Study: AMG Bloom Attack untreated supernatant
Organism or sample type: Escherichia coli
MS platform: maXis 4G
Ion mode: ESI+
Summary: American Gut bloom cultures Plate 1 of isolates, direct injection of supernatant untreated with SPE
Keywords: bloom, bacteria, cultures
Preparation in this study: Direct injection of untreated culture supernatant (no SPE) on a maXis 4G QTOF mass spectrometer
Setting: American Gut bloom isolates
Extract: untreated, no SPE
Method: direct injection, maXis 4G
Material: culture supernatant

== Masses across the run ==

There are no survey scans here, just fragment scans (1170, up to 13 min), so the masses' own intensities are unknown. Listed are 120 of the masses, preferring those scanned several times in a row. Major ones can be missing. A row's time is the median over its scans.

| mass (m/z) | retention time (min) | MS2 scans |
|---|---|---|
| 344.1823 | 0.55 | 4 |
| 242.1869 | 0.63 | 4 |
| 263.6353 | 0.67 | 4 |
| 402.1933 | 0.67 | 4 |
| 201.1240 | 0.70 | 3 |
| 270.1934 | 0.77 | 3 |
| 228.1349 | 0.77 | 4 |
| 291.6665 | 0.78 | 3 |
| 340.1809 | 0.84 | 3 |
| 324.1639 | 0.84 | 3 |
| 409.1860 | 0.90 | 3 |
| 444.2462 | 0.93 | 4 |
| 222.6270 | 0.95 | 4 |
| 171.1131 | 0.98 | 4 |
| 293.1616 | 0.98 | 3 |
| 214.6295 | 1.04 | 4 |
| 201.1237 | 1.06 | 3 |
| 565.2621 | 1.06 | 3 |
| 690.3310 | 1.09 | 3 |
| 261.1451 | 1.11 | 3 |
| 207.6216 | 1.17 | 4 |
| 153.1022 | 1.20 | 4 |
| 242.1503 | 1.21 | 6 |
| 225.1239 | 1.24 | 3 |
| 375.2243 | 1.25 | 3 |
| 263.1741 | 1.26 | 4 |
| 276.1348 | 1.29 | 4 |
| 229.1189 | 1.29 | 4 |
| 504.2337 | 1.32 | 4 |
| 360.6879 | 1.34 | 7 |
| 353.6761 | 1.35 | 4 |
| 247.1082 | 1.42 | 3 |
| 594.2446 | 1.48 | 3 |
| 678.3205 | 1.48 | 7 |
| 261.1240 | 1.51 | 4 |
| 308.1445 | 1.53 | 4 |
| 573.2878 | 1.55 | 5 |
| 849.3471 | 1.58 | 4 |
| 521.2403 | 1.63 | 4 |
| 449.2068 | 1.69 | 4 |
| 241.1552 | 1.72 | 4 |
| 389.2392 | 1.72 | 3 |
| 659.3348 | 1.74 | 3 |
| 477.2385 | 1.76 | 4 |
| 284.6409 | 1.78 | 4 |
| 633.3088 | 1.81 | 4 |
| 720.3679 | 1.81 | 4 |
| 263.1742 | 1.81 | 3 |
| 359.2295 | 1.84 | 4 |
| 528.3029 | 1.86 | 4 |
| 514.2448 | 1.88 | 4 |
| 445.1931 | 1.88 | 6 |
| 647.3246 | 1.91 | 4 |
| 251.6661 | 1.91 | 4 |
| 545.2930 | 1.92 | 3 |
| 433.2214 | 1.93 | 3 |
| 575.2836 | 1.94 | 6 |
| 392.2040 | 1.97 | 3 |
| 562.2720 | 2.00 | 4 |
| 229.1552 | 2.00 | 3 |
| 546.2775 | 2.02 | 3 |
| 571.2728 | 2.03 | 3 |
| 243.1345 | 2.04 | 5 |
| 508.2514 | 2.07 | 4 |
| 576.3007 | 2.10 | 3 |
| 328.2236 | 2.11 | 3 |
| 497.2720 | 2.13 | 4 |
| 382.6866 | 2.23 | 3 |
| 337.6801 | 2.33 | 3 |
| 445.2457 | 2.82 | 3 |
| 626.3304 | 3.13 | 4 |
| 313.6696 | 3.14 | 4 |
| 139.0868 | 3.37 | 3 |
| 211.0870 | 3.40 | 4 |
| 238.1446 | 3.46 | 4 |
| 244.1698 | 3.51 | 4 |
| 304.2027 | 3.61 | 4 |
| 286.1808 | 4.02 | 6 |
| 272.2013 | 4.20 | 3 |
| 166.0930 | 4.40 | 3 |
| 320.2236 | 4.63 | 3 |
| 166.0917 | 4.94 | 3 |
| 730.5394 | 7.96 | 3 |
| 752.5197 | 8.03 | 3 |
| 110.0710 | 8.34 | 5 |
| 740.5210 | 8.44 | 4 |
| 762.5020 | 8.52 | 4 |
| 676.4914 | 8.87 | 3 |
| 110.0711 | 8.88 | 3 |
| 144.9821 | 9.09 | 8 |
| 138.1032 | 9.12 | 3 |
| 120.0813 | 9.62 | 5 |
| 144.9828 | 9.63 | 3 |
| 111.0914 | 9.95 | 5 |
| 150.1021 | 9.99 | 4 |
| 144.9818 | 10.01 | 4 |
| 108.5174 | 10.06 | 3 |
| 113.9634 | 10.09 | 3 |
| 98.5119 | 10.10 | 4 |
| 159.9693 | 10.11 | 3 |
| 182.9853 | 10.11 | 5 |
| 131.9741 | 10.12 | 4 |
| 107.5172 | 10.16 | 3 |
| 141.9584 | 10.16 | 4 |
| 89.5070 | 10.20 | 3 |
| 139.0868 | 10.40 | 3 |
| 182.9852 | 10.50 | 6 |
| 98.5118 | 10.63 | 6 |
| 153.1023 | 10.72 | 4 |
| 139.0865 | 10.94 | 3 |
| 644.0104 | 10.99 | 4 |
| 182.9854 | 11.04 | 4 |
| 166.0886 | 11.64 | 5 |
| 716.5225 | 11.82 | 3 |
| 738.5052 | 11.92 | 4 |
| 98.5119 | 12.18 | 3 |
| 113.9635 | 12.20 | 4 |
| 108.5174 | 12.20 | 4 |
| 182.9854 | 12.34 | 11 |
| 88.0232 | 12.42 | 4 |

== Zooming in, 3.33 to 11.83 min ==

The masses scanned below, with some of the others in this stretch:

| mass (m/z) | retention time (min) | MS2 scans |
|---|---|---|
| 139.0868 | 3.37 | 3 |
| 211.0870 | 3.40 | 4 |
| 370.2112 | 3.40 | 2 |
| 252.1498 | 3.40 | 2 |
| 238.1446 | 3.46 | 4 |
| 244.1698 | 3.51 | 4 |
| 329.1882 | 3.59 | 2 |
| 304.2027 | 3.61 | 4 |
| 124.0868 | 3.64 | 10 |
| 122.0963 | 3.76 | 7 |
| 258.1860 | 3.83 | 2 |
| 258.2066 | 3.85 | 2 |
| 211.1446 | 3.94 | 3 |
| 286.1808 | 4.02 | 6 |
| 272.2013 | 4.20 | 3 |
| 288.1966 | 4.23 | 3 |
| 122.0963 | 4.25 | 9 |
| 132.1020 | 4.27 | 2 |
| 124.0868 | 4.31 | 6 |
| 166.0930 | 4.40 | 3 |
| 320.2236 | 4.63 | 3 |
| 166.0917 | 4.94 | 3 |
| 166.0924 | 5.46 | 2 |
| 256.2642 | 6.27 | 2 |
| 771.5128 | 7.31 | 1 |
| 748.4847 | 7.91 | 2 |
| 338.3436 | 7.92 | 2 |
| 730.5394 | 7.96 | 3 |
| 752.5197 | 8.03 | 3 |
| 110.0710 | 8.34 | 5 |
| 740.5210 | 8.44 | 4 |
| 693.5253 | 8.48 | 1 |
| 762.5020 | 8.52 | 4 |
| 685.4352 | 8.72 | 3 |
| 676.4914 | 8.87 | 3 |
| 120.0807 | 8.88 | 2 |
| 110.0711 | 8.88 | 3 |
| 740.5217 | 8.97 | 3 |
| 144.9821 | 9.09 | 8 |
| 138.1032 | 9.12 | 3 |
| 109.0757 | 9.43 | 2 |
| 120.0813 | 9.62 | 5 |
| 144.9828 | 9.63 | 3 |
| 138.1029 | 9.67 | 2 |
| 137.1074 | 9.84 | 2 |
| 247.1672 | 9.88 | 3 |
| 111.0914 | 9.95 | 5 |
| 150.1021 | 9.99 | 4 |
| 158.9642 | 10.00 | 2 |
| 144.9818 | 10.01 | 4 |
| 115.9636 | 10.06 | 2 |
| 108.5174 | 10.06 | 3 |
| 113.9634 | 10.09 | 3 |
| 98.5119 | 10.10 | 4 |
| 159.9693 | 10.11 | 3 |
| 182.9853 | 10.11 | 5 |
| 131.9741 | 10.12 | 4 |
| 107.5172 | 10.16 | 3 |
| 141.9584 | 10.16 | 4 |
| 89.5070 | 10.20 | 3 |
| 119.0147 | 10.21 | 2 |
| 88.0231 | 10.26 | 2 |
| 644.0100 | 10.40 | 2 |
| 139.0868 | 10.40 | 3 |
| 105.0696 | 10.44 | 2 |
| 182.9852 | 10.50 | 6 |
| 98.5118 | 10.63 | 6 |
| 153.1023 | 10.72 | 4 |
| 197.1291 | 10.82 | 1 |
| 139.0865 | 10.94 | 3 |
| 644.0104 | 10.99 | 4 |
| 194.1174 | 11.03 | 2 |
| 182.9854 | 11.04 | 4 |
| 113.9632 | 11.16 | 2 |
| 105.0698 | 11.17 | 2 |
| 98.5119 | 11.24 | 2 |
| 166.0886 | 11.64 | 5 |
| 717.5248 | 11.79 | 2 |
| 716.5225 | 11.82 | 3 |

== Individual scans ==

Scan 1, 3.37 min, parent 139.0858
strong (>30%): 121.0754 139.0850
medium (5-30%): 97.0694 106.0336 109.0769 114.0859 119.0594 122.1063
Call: Neutral losses: H2O to 121.0754. Small ions: 121.0754 C7H9N2+, 109.0769 C6H9N2+. No confident formula. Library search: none.

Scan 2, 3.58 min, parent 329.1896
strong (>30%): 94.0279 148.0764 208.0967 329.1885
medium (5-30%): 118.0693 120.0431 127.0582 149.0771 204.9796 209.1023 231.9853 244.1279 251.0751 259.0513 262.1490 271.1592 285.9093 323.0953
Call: Candidate ion formulas, none certain: C16H29N2O3S+ 0.38. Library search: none.

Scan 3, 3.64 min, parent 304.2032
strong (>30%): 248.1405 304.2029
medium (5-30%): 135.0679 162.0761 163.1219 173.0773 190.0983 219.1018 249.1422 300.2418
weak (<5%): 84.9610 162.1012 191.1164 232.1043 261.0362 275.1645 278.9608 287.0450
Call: Ion formula probably C17H26N3O2+.
Peak formulas, by exact mass: 135.0679 = C8H9NO+• | 163.1219 = C10H15N2+ | 191.1164 = C11H15N2O+ | 248.1405 = C13H18N3O2+ | 304.2029 = precursor

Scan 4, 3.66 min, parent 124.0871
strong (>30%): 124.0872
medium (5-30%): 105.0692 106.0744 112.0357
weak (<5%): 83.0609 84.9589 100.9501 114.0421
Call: Ion formula probably C6H10N3+. A better scan would help confirm this.

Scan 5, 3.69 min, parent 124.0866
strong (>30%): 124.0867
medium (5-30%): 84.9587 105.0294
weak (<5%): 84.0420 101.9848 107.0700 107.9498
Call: Ion formula probably C6H10N3+. A better scan would help confirm this.

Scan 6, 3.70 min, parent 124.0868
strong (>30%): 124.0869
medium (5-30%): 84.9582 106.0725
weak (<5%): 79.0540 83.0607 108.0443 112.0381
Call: Ion formula C6H10N3+; adduct and structure open. A better scan would help confirm this.

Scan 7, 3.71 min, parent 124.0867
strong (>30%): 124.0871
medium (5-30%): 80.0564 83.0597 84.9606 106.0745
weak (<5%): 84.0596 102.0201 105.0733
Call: Ion formula probably C6H10N3+. A better scan would help confirm this.

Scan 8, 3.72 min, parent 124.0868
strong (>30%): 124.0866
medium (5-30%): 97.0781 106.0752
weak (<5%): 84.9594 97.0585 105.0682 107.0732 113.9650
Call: Ion formula C6H10N3+; adduct and structure open. A better scan would help confirm this.

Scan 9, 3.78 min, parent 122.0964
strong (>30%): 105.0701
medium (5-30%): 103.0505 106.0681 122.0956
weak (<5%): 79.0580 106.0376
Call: Ion formula C8H12N+; adduct and structure open. Likely class: Benzene and substituted derivatives. A better scan would help confirm this.
Peak formulas, by exact mass: 105.0701 = C8H9+ | 122.0956 = precursor

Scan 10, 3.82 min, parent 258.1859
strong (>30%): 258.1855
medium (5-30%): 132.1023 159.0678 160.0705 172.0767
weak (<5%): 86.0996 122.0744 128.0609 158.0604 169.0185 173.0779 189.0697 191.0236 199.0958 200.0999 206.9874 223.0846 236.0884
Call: Likely formula C17H23NO ([M+H]+, ion C17H24NO+).

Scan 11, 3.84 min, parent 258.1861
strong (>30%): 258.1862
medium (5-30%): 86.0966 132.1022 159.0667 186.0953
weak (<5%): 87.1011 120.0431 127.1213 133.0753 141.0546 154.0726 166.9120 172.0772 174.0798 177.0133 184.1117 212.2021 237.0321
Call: Likely formula C17H23NO ([M+H]+, ion C17H24NO+).

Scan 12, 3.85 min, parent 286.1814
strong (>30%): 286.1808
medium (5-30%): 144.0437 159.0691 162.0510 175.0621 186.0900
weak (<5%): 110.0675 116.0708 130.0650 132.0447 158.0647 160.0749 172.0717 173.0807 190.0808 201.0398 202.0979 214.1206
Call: Likely formula C18H23NO2 ([M+H]+, ion C18H24NO2+).

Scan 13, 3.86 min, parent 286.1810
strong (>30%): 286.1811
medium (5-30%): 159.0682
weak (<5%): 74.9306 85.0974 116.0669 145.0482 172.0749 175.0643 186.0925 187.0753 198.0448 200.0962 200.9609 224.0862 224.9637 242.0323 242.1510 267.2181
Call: Likely formula C18H23NO2 ([M+H]+, ion C18H24NO2+).

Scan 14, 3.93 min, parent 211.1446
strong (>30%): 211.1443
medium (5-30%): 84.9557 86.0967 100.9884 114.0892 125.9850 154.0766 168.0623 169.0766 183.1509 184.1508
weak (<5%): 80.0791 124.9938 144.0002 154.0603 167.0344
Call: Ion formula C11H19N2O2+; adduct and structure open.

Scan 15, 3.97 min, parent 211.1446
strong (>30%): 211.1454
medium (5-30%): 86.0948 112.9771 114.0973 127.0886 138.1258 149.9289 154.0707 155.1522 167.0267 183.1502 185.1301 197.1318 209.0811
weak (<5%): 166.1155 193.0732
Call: Likely formula C11H18N2O2 ([M+H]+, ion C11H19N2O2+).

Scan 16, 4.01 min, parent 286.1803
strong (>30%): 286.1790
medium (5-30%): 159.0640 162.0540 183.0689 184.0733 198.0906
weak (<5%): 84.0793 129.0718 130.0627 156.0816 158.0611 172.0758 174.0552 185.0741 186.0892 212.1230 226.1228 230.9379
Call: Small ions: 156.0816 C11H10N+. No confident formula. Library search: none.

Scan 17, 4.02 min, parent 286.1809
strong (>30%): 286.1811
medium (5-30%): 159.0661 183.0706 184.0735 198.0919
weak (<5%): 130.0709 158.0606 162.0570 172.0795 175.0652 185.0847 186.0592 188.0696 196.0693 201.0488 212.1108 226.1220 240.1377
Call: Neutral losses: C2H6O to 240.1377. No confident formula. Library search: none.

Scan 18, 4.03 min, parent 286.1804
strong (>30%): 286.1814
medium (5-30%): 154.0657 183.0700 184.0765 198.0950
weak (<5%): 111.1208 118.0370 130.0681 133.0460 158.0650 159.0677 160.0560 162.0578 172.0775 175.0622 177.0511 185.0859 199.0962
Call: No confident formula. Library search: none.

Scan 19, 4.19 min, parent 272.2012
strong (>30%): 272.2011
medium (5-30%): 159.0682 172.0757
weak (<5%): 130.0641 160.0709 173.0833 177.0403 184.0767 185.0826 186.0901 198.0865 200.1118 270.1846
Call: Tentatively 2-Nonylquinolin-4(1h)-One, CCCCCCCCCc1cc(=O)c2ccccc2[nH]1 (C18H25NO, [M+H]+). Likely class: Quinolines and derivatives.
Ranked candidates for C18H25NO [M+H]+: 2-Nonylquinolin-4(1h)-One, CCCCCCCCCc1cc(=O)c2ccccc2[nH]1, p=0.65 | 3-methyl-2-octyl-1H-quinolin-4-one, CCCCCCCCc1[nH]c2ccccc2c(=O)c1C, p=0.04 | not listed, p=0.31
Peak formulas, by exact mass: 130.0641 = C9H8N+ | 159.0682 = C10H9NO+• | 172.0757 = C11H10NO+ | 186.0901 = C12H12NO+ | 272.2011 = precursor

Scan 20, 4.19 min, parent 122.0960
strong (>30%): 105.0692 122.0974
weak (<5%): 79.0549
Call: Ion formula probably C8H12N+.
Peak formulas, by exact mass: 79.0549 = C6H7+ | 105.0692 = C8H9+ | 122.0974 = precursor

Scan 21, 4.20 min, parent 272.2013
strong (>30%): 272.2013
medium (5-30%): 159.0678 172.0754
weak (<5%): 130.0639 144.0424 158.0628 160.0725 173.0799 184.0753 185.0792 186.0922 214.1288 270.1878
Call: Tentatively 2-Nonylquinolin-4(1h)-One, CCCCCCCCCc1cc(=O)c2ccccc2[nH]1 (C18H25NO, [M+H]+). Likely class: Quinolines and derivatives.
Ranked candidates for C18H25NO [M+H]+: 2-Nonylquinolin-4(1h)-One, CCCCCCCCCc1cc(=O)c2ccccc2[nH]1, p=0.64 | 3-methyl-2-octyl-1H-quinolin-4-one, CCCCCCCCc1[nH]c2ccccc2c(=O)c1C, p=0.04 | not listed, p=0.32
Peak formulas, by exact mass: 130.0639 = C9H8N+ | 159.0678 = C10H9NO+• | 172.0754 = C11H10NO+ | 186.0922 = C12H12NO+ | 272.2013 = precursor

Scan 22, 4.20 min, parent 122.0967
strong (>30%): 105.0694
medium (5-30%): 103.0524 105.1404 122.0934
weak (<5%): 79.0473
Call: Ion formula C8H12N+; adduct and structure open. Likely class: Benzene and substituted derivatives. A better scan would help confirm this.
Peak formulas, by exact mass: 105.0694 = C8H9+

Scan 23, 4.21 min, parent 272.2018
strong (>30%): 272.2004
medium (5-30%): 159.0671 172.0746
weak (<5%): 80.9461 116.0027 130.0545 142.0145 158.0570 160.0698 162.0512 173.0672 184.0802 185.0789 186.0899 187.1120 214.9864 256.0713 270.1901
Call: Candidate ion formulas, none certain: C18H26NO+ 0.63. The first would be C18H25NO as [M+H]+. If C18H26NO+: assigned ions: 187.1120 C13H15O+, 172.0746 C11H10NO+. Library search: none.

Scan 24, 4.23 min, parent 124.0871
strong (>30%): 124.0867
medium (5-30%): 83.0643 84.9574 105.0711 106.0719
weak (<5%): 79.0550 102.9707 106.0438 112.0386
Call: Ion formula C6H10N3+; adduct and structure open. A better scan would help confirm this.

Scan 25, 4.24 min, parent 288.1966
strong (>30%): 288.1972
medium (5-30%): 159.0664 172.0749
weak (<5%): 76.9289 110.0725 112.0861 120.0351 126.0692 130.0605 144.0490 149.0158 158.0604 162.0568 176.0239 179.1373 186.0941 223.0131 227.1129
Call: Ion formula C18H26NO2+; adduct and structure open.

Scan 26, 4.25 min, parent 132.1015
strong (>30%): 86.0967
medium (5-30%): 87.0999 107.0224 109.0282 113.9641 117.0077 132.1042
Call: Likely formula C6H13NO2 ([M+H]+, ion C6H14NO2+). Likely class: Carboxylic acids and derivatives.
Ranked candidates for C6H13NO2 [M+H]+: Leucine, CC(C)CC(N)C(=O)O, p=0.32 | not listed, p=0.68
Peak formulas, by exact mass: 86.0967 = C5H12N+

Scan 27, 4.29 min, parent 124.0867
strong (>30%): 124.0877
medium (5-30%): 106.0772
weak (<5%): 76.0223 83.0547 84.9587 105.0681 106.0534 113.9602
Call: Ion formula C6H10N3+; adduct and structure open. A better scan would help confirm this.

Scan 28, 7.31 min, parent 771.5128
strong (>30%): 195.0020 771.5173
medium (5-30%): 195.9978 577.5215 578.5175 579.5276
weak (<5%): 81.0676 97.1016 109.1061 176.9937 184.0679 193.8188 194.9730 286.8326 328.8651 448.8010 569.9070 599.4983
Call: Ion formula probably C40H77NaO10P+. Likely class: Glycerophospholipids.
Peak formulas, by exact mass: 97.1016 = C7H13+ | 195.0020 = C3H9NaO6P+ | 577.5215 = C37H69O4+ | 771.5173 = precursor

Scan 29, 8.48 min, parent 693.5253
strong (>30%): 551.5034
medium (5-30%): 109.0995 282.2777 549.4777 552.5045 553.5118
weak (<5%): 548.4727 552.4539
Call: Likely inorganic or metal-containing ion.

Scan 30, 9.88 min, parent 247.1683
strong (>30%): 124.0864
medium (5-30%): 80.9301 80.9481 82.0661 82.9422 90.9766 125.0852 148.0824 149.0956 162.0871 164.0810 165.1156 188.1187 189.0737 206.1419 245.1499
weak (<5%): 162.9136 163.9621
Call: Ion formula probably C12H19N6+. A better scan would help confirm this.
Peak formulas, by exact mass: 82.0661 = C5H8N+ | 124.0864 = C6H10N3+ | 188.1187 = C11H14N3+

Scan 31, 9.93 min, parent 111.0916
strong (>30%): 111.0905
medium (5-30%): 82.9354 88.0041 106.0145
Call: Ion formula probably C6H11N2+.

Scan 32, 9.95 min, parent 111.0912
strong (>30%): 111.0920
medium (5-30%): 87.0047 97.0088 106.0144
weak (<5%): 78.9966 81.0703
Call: Ion formula probably C6H11N2+.

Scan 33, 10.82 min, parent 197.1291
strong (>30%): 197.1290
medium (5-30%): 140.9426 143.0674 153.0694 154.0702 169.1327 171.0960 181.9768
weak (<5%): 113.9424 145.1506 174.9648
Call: Likely formula C10H16N2O2 ([M+H]+, ion C10H17N2O2+).

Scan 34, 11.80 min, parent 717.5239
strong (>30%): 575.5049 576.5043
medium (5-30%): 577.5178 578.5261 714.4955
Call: Ion formula probably C39H75NO8P+. What was isolated is the M+1 isotope of that ion.

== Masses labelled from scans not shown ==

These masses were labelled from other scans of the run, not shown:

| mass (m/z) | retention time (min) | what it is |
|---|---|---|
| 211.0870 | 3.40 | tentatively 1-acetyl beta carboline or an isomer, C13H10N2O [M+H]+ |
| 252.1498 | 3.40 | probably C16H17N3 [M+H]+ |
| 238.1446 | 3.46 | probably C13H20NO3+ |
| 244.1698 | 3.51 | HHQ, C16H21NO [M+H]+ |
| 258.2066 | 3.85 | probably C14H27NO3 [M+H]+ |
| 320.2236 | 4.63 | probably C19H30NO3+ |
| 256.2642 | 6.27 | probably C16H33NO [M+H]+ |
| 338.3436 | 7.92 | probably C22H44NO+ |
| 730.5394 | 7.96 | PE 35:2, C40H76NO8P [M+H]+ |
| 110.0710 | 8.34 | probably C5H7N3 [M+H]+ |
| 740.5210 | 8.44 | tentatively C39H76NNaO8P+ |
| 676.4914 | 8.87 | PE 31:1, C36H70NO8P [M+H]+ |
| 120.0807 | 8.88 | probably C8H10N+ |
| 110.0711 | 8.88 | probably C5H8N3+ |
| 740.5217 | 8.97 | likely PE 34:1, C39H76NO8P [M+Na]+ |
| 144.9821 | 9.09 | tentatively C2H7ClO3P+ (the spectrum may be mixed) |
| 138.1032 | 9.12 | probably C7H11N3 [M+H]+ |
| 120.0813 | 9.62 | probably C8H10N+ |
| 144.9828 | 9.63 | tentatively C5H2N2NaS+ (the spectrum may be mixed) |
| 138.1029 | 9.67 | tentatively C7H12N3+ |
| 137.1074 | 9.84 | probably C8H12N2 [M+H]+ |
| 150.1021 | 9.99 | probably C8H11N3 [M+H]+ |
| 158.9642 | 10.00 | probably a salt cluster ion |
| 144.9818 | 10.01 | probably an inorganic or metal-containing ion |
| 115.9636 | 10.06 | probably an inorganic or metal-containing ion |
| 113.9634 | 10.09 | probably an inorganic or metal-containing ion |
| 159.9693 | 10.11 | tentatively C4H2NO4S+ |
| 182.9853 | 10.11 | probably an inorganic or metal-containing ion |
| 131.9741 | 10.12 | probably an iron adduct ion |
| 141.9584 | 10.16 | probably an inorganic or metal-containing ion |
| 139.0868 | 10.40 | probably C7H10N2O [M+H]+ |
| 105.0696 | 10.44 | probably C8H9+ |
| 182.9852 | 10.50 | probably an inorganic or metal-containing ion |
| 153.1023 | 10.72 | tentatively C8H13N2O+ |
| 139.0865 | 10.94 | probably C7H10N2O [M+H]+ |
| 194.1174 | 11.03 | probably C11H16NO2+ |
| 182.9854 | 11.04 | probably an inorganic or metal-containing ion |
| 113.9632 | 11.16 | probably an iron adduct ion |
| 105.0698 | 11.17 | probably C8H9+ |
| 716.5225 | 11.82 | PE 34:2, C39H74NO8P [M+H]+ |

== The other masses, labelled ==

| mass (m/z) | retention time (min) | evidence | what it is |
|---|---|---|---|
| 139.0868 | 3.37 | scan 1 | unknown |
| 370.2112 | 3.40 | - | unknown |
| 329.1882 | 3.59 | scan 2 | unknown |
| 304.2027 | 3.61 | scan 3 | tentatively C17H26N3O2+ |
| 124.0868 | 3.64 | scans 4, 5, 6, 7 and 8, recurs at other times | tentatively C6H10N3+ (perhaps background, or a peak's tail) |
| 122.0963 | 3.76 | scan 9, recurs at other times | probably C8H12N+ (perhaps background, or a peak's tail) |
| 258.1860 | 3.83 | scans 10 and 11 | probably C17H23NO [M+H]+ |
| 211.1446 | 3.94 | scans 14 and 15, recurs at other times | probably C11H18N2O2 [M+H]+ (perhaps background, or a peak's tail) |
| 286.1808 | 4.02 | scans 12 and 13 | probably C18H23NO2 [M+H]+ |
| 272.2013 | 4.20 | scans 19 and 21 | tentatively 2-Nonylquinolin-4(1h)-One, C18H25NO [M+H]+ |
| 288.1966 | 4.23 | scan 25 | probably C18H26NO2+ |
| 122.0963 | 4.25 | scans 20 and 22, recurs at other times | tentatively C8H12N+ (perhaps background, or a peak's tail) |
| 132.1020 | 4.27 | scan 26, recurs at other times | probably C6H13NO2 [M+H]+ (perhaps background, or a peak's tail) |
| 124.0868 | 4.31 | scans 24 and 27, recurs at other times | probably C6H10N3+ (perhaps background, or a peak's tail) |
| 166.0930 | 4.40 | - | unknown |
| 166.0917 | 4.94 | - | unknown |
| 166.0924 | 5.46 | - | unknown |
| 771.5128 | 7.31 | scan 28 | tentatively C40H77NaO10P+ |
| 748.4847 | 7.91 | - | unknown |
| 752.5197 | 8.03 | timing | probably [M+Na]+ of the molecule that gives 730.5394 (PE 35:2) |
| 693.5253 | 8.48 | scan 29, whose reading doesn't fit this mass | unknown |
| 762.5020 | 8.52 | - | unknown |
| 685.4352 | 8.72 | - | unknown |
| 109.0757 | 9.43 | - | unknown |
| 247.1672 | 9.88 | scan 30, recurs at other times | tentatively C12H19N6+ (perhaps background, or a peak's tail) |
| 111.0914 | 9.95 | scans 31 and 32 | tentatively C6H11N2+ |
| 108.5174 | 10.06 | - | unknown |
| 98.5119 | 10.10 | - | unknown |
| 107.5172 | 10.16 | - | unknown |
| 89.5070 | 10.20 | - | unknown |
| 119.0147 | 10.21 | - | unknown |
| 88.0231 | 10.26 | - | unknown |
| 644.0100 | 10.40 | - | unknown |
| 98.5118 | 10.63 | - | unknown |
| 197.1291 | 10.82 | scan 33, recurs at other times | probably C10H16N2O2 [M+H]+ (perhaps background, or a peak's tail) |
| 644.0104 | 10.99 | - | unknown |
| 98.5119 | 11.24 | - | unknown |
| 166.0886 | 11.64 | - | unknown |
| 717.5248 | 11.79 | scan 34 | perhaps an isotope peak of C39H75NO8P+ |

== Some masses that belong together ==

- At 7.96 min, 2 masses probably come from one molecule, PE 35:2 (C40H76NO8P): 730.5394 [M+H]+ and 752.5197 [M+Na]+.